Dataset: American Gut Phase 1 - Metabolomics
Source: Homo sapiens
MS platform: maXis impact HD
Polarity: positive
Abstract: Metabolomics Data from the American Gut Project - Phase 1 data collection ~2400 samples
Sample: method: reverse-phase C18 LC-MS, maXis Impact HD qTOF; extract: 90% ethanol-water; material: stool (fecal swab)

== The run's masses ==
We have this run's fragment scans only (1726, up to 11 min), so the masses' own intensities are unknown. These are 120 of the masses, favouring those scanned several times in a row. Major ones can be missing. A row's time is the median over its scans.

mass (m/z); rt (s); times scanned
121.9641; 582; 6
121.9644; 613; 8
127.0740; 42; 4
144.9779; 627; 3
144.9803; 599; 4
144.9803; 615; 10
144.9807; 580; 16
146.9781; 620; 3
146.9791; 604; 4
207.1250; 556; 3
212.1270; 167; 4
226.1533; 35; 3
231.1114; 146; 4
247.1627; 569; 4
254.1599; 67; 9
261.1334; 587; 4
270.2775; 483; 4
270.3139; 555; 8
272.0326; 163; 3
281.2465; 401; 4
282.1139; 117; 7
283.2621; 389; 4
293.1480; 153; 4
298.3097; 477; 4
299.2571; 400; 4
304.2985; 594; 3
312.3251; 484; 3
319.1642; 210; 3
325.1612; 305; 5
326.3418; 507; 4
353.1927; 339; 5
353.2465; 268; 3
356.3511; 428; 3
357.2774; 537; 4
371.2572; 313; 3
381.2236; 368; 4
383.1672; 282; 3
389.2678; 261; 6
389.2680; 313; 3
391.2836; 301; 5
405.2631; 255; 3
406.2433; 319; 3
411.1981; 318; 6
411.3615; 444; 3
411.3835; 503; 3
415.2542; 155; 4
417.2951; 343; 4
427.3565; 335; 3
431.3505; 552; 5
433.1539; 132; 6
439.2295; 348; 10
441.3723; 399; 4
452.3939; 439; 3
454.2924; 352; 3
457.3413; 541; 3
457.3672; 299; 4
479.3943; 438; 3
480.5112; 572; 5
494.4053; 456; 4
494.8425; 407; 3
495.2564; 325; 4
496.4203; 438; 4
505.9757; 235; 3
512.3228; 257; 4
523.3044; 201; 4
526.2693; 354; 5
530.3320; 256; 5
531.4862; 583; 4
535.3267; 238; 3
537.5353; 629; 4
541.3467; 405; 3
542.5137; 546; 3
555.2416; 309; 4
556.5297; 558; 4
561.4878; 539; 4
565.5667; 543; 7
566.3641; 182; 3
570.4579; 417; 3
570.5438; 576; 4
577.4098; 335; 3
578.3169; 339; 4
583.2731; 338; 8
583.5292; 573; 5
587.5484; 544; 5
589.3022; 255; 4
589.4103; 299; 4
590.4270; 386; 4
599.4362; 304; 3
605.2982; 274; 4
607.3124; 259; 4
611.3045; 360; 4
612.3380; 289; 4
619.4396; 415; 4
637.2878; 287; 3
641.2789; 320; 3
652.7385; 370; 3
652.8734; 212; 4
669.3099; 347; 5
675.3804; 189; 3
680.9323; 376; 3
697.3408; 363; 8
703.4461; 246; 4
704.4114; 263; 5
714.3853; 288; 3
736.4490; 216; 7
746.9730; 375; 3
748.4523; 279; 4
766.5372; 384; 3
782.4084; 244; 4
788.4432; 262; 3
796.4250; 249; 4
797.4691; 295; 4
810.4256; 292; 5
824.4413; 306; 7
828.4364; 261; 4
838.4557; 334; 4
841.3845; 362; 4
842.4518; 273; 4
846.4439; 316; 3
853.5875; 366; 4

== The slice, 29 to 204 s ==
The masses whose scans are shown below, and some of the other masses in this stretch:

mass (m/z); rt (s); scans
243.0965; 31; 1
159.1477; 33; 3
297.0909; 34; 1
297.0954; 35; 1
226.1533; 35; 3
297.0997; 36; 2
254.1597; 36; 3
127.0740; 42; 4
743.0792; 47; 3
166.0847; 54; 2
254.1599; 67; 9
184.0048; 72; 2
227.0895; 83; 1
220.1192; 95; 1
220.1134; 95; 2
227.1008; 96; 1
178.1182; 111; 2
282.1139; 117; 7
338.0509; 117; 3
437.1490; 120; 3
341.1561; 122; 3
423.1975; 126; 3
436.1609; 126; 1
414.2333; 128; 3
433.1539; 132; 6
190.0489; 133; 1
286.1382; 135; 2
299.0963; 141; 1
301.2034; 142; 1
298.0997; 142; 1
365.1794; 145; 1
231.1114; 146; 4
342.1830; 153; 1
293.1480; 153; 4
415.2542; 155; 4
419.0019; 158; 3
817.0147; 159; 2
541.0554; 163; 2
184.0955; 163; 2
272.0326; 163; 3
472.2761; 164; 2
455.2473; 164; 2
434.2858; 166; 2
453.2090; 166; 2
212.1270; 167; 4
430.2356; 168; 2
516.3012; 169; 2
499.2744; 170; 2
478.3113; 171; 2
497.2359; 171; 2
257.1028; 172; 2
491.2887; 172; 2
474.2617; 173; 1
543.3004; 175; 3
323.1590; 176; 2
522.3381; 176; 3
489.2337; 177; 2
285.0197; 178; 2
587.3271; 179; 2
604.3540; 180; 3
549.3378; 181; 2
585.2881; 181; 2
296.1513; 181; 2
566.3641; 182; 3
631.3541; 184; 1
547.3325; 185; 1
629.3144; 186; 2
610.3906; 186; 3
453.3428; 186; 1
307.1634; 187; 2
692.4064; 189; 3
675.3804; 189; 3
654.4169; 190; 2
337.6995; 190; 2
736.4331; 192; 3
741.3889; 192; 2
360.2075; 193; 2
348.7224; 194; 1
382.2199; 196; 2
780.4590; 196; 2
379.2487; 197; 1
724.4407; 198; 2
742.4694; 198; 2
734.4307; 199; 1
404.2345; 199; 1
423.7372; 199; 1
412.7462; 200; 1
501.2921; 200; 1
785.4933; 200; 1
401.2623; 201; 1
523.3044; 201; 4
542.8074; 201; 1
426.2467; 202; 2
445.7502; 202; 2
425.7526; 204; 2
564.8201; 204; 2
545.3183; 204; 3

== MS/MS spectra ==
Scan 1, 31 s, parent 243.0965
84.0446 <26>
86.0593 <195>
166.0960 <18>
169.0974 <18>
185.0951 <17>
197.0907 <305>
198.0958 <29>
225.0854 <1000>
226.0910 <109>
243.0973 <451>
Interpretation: Likely formula C10H14N2O5 ([M+H]+, ion C10H15N2O5+). Estimated probability 0.97.
Assigned peaks: 86.0593 C4H8NO+; 197.0907 C9H13N2O3+ (CH2O2 lost); 225.0854 C10H13N2O4+ (H2O lost); 243.0973 precursor
Chance of each structure for C10H14N2O5 [M+H]+: O=C(O)CCC1NC(=O)C2CC(O)CN2C1=O (in silico): 0.21; other: 0.79

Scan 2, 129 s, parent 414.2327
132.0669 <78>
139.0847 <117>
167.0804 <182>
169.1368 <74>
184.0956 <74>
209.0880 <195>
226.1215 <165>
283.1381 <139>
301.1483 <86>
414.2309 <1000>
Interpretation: Tentative composition C18H32N5O6+. A better scan would help confirm this. Estimated probability 0.53.
Assigned peaks: 139.0847 C5H9N5+•; 167.0804 C8H11N2O2+; 184.0956 C9H14NO3+; 209.0880 C5H13N4O5+; 226.1215 C15H16NO+; 283.1381 C12H19N4O4+; 301.1483 C12H21N4O5+; 414.2309 precursor

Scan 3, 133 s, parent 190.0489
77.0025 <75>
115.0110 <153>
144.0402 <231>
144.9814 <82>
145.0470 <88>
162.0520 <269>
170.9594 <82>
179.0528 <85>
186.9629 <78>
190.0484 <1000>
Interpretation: Composition C10H8NO3+; not identified further. A better scan would help confirm this.

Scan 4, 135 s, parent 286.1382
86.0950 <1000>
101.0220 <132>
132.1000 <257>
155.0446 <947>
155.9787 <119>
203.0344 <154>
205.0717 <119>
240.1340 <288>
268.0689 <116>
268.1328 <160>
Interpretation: Tentative composition C12H20N3O5+. A better scan would help confirm this.

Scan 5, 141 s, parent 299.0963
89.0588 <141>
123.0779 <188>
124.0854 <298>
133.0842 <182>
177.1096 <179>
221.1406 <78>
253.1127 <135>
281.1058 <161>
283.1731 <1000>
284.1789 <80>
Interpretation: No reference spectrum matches. Formula: undetermined. Fragments with one fitting formula: 89.0588 C4H9O2+.

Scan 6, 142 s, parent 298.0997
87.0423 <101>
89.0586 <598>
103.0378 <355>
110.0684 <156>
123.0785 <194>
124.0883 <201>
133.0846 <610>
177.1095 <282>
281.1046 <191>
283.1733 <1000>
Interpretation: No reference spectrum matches. Formula: undetermined. Fragments with one fitting formula: 103.0378 C4H7O3+, 89.0586 C4H9O2+.

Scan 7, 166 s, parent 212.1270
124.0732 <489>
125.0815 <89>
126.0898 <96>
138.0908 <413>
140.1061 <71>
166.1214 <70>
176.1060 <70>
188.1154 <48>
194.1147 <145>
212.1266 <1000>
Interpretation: Composition C11H18NO3+; not identified further. A better scan would help confirm this.

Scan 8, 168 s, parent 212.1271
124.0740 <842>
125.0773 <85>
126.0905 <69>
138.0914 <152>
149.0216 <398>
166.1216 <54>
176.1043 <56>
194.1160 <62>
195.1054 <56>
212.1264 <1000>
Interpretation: Composition C11H18NO3+; not identified further. A better scan would help confirm this. Some main peaks are unassigned, so the spectrum may be mixed.

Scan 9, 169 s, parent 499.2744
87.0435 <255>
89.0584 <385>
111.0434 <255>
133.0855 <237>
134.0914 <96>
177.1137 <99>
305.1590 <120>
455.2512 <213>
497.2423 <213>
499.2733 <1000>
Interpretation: Tentative composition C22H43O12+.

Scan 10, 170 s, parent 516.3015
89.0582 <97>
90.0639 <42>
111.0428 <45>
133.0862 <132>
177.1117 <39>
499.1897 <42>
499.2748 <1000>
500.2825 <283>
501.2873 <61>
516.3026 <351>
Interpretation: Likely formula C22H42O12 ([M+NH4]+, ion C22H46NO12+). Estimated probability 0.79.
Assigned peaks: 133.0862 C6H13O3+; 499.2748 C22H43O12+ (NH3 lost); 516.3026 precursor
Chance of each structure for C22H42O12 [M+NH4]+: OCCOCCOCCOCCOC1COC2C(OCCOCCOCCOCCO)COC12: 0.46; O=C(CCCCC(=O)OCCOCCOCCOCCO)OCCOCCOCCOCCO: 0.07; other: 0.47

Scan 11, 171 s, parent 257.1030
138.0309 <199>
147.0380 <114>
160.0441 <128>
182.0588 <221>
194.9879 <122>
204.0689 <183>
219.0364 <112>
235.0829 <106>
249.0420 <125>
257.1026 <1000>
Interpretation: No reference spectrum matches. Formula: undetermined.

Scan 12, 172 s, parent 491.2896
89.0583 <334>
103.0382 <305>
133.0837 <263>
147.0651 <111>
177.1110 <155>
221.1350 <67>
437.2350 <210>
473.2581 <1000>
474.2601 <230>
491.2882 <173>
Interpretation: Tentative composition C28H44O5P+. The call may need more than this one scan.

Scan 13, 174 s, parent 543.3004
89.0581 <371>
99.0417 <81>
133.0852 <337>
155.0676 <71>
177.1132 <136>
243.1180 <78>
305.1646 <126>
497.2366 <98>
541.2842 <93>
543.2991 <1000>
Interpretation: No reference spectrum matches. Formula: undetermined.

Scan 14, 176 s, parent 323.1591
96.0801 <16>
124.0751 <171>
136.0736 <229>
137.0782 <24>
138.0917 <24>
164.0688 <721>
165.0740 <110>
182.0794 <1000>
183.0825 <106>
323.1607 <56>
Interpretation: Tentative composition C16H23N2O5+. A better scan would help confirm this.

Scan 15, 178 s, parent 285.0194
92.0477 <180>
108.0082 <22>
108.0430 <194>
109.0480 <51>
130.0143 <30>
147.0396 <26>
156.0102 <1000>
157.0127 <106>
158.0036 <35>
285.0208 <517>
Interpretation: [M+H]+ of C10H9ClN4O2S; best candidate, uncertain: Sulfachloropyridazine, Nc1ccc(S(=O)(=O)Nc2ccc(Cl)nn2)cc1. Estimated probability 0.53. Likely class: Benzene and substituted derivatives. A better scan would help confirm this.
Assigned peaks: 108.0430 C4H4N4+•; 156.0102 C6H6NO2S+; 285.0208 precursor
Chance of each structure for C10H9ClN4O2S [M+H]+: Sulfachloropyridazine, Nc1ccc(S(=O)(=O)Nc2ccc(Cl)nn2)cc1: 0.53; Sulfaclozine, Nc1ccc(S(=O)(=O)Nc2cncc(Cl)n2)cc1: 0.27; sulfachlorpyrazine, Nc1ccc(S(=O)(=O)Nc2cnc(Cl)cn2)cc1: 0.05; other: 0.15

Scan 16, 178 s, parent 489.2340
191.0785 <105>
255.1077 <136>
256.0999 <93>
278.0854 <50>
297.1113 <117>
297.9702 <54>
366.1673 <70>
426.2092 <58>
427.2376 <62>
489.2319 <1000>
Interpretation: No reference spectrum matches. Formula: undetermined.

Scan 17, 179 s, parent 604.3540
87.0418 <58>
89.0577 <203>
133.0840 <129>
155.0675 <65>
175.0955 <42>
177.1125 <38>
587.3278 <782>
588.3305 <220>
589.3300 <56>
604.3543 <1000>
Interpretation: Likely formula C26H50O14 ([M+NH4]+, ion C26H54NO14+). A better scan would help confirm this. Estimated probability 0.82.
Assigned peaks: 175.0955 C8H15O4+; 587.3278 C26H51O14+ (NH3 lost); 604.3543 precursor
Chance of each structure for C26H50O14 [M+NH4]+: OCCOCCOCCOCCOCCOC1COC2C(OCCOCCOCCOCCOCCO)COC12 (in silico): 0.08; O=C(CCCCC(=O)OCCOCCOCCOCCOCCO)OCCOCCOCCOCCOCCO (in silico): 0.03; other: 0.89

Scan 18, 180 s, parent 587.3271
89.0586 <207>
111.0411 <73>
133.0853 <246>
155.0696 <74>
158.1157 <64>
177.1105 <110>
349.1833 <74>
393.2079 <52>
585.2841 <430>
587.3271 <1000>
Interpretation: Appears at about the same time as scan 17, and together they fit one molecule, C26H50O14, as [M+NH4]+ there and [M+H]+ here. So this ion is probably C26H51O14+.
Assigned peaks: 89.0586 C4H9O2+; 133.0853 C6H13O3+; 155.0696 C8H11O3+; 349.1833 C16H29O8+; 587.3271 precursor
Chance of each structure for C26H50O14 [M+H]+: CC(=O)OCCOCCOCCOCCOCCOCCOCCOCCOCCOCCOCCOC(C)=O: 0.08; COC(=O)CCOCCOCCOCCOCCOCCOCCOCCOCCOCCOCCC(=O)OC: 0.06; COC(=O)CCOCCOCCOCCOCCOCCOCCOCCOCCOCCOCCOC(C)=O: 0.04; other: 0.82

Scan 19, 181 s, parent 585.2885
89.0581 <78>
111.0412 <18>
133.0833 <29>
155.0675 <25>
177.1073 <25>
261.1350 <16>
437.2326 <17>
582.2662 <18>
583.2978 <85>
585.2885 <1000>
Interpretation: Tentative composition C24H50KO13+. A better scan would help confirm this.

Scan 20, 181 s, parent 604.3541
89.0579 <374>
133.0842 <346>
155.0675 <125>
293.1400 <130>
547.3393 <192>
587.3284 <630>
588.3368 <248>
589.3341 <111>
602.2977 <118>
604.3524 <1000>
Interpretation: Composition C26H54NO14+; not identified further. A better scan would help confirm this.

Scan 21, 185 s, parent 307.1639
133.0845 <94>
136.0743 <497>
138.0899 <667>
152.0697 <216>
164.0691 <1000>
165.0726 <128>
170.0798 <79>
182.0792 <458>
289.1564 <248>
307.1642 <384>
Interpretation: Tentative composition C16H23N2O4+. A better scan would help confirm this.

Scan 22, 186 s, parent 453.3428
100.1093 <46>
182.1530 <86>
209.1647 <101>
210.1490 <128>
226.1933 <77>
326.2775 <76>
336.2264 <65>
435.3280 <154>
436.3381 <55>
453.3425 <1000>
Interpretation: Tentative composition C24H45N4O4+. A better scan would help confirm this. Estimated probability 0.58.
Assigned peaks: 182.1530 C11H20NO+; 209.1647 C12H21N2O+; 210.1490 C12H20NO2+; 336.2264 C18H30N3O3+; 436.3381 C24H44N4O3+•; 453.3425 precursor

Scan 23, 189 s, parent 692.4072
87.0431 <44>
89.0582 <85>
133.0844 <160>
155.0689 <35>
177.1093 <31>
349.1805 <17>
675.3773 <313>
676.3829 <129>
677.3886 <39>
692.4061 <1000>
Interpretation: Likely formula C30H58O16 ([M+NH4]+, ion C30H62NO16+). Estimated probability 0.89.
Assigned peaks: 87.0431 C4H7O2+; 349.1805 C23H25O3+; 675.3773 C30H59O16+ (NH3 lost); 692.4061 precursor
Chance of each structure for C30H58O16 [M+NH4]+: OCCOCCOCCOCCOCCOCCOC1COC2C(OCCOCCOCCOCCOCCOCCO)COC12 (in silico): 0.08; O=C(O)CCCCC(=O)OCCOCCOCCOCCOCCOCCOCCOCCOCCOCCOCCOCCO: 0.04; O=C(CCCCC(=O)OCCOCCOCCOCCOCCOCCO)OCCOCCOCCOCCOCCOCCO (in silico): 0.03; other: 0.85

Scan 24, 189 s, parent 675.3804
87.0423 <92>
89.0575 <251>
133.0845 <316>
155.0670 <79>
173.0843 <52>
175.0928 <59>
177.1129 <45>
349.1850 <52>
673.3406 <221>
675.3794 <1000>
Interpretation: Elutes with scan 23, and the two masses fit one molecule, C30H58O16, as [M+NH4]+ there and [M+H]+ here. Without that clue: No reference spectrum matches. Formula: undetermined.

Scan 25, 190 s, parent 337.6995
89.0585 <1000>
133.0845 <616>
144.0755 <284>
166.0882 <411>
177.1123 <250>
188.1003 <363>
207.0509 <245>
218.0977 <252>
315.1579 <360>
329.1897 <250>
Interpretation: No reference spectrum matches. Formula: undetermined. Fragments with one fitting formula: 89.0585 C4H9O2+.

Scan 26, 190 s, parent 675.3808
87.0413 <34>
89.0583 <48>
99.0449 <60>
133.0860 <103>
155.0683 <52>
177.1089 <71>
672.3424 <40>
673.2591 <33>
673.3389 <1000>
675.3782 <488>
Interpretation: Comes out with scan 23, and the two masses fit one molecule, C30H58O16, as [M+NH4]+ there and [M+H]+ here. Without that clue: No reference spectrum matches. Formula: undetermined. Fragments with one fitting formula: 133.0860 C6H13O3+, 99.0449 C5H7O2+.

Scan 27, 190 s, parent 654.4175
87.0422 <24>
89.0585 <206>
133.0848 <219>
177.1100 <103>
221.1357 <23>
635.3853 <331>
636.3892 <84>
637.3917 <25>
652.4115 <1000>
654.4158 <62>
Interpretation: Likely HO-PEG14-OH, OCCOCCOCCOCCOCCOCCOCCOCCOCCOCCOCCOCCOCCOCCO (C28H58O15, [M+NH4]+). What was isolated is the M+2 isotope of that ion. Estimated probability 0.72.

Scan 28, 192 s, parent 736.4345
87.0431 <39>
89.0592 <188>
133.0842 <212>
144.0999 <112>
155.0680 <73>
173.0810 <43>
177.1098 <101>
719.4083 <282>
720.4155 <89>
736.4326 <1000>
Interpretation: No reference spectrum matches. Formula: undetermined. Precursor loses NH3 to 719.4083. Fragments with one fitting formula: 89.0592 C4H9O2+, 87.0431 C4H7O2+.

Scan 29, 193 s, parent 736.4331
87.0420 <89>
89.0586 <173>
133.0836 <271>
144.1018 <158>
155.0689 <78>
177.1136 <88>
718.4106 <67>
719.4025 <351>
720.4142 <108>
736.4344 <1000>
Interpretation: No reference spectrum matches. Formula: undetermined. Precursor loses NH3 to 719.4025. Fragments with one fitting formula: 89.0586 C4H9O2+.

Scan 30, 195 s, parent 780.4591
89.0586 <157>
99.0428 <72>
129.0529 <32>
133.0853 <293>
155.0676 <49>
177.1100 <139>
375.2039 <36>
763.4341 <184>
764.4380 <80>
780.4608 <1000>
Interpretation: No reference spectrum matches. Formula: undetermined. Precursor loses NH3 to 763.4341. Fragments with one fitting formula: 89.0586 C4H9O2+.

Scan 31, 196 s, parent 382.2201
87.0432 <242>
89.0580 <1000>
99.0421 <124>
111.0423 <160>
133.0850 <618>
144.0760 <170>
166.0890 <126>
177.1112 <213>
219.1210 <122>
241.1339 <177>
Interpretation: Tentative composition C20H32NO6+. A better scan would help confirm this. Some main peaks are unassigned, so the spectrum may be mixed.

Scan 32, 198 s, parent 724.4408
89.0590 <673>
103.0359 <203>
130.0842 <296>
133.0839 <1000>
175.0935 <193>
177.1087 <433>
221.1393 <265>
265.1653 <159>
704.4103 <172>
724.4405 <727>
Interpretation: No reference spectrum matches. Formula: undetermined. Fragments with one fitting formula: 89.0590 C4H9O2+.

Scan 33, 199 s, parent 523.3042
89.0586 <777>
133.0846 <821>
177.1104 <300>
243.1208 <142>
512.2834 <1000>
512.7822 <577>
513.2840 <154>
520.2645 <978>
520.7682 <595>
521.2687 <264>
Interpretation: Tentative composition C32H43O6+. A better scan would help confirm this.

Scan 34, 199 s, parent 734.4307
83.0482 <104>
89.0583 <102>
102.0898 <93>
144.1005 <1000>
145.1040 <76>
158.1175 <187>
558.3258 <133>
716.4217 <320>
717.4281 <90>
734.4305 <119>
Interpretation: Likely formula C36H63NO14 ([M+H]+, ion C36H64NO14+).

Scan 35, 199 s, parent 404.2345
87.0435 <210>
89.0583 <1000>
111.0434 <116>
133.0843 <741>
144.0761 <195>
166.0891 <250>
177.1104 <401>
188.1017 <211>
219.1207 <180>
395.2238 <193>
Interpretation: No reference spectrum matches. Formula: undetermined. Fragments with one fitting formula: 144.0761 C5H10N3O2+, 87.0435 C4H7O2+.

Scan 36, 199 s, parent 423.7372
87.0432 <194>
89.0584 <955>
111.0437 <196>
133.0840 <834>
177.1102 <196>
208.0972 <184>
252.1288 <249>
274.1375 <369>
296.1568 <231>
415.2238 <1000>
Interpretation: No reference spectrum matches. Formula: undetermined. Fragments with one fitting formula: 87.0432 C4H7O2+.

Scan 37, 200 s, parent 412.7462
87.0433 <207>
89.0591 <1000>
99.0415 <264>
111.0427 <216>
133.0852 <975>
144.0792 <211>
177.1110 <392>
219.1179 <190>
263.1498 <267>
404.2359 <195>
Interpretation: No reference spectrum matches. Formula: undetermined. Fragments with one fitting formula: 89.0591 C4H9O2+, 87.0433 C4H7O2+.

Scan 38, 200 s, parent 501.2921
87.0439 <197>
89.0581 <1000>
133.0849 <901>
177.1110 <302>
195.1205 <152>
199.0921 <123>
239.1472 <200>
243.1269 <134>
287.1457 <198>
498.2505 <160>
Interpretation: Tentative composition C22H45O12+. A better scan would help confirm this.

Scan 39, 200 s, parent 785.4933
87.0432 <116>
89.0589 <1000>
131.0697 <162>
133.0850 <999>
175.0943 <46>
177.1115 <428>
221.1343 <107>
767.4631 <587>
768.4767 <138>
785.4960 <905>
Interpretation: Likely HO-PEG17-OH, OCCOCCOCCOCCOCCOCCOCCOCCOCCOCCOCCOCCOCCOCCOCCOCCOCCO (C34H70O18, [M+NH4]+). What was isolated is the M+1 isotope of that ion. Estimated probability 0.77.

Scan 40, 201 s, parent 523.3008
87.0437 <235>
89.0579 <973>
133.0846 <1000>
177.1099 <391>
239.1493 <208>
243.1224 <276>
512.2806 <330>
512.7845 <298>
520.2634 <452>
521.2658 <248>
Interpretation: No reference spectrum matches. Formula: undetermined. Fragments with one fitting formula: 87.0437 C4H7O2+.

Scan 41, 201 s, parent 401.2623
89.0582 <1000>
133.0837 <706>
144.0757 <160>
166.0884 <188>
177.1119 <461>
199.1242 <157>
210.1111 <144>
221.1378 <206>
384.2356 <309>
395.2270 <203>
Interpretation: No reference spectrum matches. Formula: undetermined. Precursor loses NH3 to 384.2356. Fragments with one fitting formula: 144.0757 C5H10N3O2+.

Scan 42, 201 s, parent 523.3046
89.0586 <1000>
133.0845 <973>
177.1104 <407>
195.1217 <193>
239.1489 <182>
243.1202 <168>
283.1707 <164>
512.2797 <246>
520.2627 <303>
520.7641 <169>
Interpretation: Tentative composition C32H43O6+. A better scan would help confirm this.

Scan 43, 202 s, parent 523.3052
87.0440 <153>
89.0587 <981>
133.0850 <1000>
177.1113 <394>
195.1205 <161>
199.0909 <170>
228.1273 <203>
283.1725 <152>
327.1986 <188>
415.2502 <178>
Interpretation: Tentative composition C32H43O6+. A better scan would help confirm this. Estimated probability 0.83.
Assigned peaks: 87.0440 C4H7O2+

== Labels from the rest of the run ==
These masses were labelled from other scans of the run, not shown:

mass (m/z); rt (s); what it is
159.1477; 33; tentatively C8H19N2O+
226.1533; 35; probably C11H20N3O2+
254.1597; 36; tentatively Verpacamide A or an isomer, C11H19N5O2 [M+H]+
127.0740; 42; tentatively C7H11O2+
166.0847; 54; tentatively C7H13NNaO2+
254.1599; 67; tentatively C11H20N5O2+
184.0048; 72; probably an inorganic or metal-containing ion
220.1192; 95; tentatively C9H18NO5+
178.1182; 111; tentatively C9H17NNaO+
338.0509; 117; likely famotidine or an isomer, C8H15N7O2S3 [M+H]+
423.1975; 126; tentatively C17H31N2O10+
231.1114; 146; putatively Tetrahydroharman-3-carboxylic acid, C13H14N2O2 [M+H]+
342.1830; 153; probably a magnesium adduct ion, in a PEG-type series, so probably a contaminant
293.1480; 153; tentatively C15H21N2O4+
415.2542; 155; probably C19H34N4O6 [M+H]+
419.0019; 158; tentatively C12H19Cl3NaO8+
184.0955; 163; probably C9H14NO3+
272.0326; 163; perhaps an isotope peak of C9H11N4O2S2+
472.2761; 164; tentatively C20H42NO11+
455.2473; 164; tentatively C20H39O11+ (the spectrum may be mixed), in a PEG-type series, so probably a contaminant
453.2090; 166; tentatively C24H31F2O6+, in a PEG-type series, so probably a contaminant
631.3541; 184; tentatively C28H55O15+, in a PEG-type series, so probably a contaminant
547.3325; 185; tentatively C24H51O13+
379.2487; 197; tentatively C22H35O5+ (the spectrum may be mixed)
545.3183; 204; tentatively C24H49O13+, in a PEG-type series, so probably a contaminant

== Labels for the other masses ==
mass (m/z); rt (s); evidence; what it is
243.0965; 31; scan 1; probably C10H14N2O5 [M+H]+
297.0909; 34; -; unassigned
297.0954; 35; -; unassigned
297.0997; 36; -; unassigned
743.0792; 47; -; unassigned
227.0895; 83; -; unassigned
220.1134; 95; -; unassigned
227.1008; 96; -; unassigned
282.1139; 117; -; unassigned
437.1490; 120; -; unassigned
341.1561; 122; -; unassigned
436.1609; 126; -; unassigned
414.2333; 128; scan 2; tentatively C18H32N5O6+
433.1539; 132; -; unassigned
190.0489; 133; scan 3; probably C10H8NO3+
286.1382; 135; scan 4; tentatively C12H20N3O5+
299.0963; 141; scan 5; unassigned
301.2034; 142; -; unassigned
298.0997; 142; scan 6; unassigned
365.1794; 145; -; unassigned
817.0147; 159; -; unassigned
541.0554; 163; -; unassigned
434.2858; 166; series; probably a PEG-type polymer or detergent, in a series with steps of C2H4O
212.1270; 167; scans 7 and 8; probably C11H18NO3+
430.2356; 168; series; probably a PEG-type polymer or detergent, in a series with steps of C2H4O
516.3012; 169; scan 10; probably C22H42O12 [M+NH4]+
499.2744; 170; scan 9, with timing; probably [M+H]+ of the molecule that gives 516.3012 (C22H42O12)
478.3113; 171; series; probably a PEG-type polymer or detergent, in a series with steps of C2H4O
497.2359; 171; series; probably a PEG-type polymer or detergent, in a series with steps of C2H4O
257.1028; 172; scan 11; unassigned
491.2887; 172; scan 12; tentatively C28H44O5P+
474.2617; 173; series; probably a PEG-type polymer or detergent, in a series with steps of C2H4O
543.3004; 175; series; probably a PEG-type polymer or detergent, in a series with steps of C2H4O
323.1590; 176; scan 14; tentatively C16H23N2O5+
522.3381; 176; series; probably a PEG-type polymer or detergent, in a series with steps of C2H4O
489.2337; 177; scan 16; unassigned
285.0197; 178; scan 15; tentatively Sulfachloropyridazine, C10H9ClN4O2S [M+H]+, often an added standard
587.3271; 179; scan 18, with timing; probably [M+H]+ of the molecule that gives 604.3540 (C26H50O14)
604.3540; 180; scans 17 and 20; probably C26H50O14 [M+NH4]+
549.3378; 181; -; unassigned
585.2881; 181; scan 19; tentatively C24H50KO13+, in a PEG-type series, so probably a contaminant
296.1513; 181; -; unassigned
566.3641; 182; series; probably a PEG-type polymer or detergent, in a series with steps of C2H4O
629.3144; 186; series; probably a PEG-type polymer or detergent, in a series with steps of C2H4O
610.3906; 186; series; probably a PEG-type polymer or detergent, in a series with steps of C2H4O
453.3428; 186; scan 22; tentatively C24H45N4O4+
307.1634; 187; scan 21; tentatively C16H23N2O4+
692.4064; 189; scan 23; probably C30H58O16 [M+NH4]+
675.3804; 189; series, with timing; probably [M+H]+ of the molecule that gives 692.4064 (C30H58O16)
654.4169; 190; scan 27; perhaps an isotope peak of C28H62NO15+, in a PEG-type series, so probably a contaminant
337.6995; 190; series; probably a PEG-type polymer or detergent, in a series with steps of C2H4O
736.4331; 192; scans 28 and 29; unassigned
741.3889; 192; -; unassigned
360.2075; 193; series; probably a PEG-type polymer or detergent, in a series with steps of C2H4O
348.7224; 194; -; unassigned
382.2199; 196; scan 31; tentatively C20H32NO6+ (the spectrum may be mixed), in a PEG-type series, so probably a contaminant
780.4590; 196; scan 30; unassigned
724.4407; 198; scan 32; unassigned
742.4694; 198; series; probably a PEG-type polymer or detergent, in a series with steps of C2H4O
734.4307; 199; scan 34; probably C36H63NO14 [M+H]+
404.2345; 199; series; probably a PEG-type polymer or detergent, in a series with steps of C2H4O
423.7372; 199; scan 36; unassigned
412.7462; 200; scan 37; unassigned
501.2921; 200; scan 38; tentatively C22H45O12+, in a PEG-type series, so probably a contaminant
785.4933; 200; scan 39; perhaps an isotope peak of C34H74NO18+
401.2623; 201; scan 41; unassigned
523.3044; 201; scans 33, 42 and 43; tentatively C32H43O6+, in a PEG-type series, so probably a contaminant
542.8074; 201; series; probably a PEG-type polymer or detergent, in a series with steps of C2H4O
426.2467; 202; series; probably a PEG-type polymer or detergent, in a series with steps of C2H4O
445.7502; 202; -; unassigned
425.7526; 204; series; probably a PEG-type polymer or detergent, in a series with steps of C2H4O
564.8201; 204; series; probably a PEG-type polymer or detergent, in a series with steps of C2H4O

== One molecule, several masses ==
- At 169 s, 2 masses probably come from one molecule, C22H42O12: 516.3012 [M+NH4]+ and 499.2744 [M+H]+.
- At 180 s, 2 masses probably come from one molecule, C26H50O14: 604.3540 [M+NH4]+ and 587.3271 [M+H]+.
- At 189 s, 2 masses probably come from one molecule, C30H58O16: 692.4064 [M+NH4]+ and 675.3804 [M+H]+.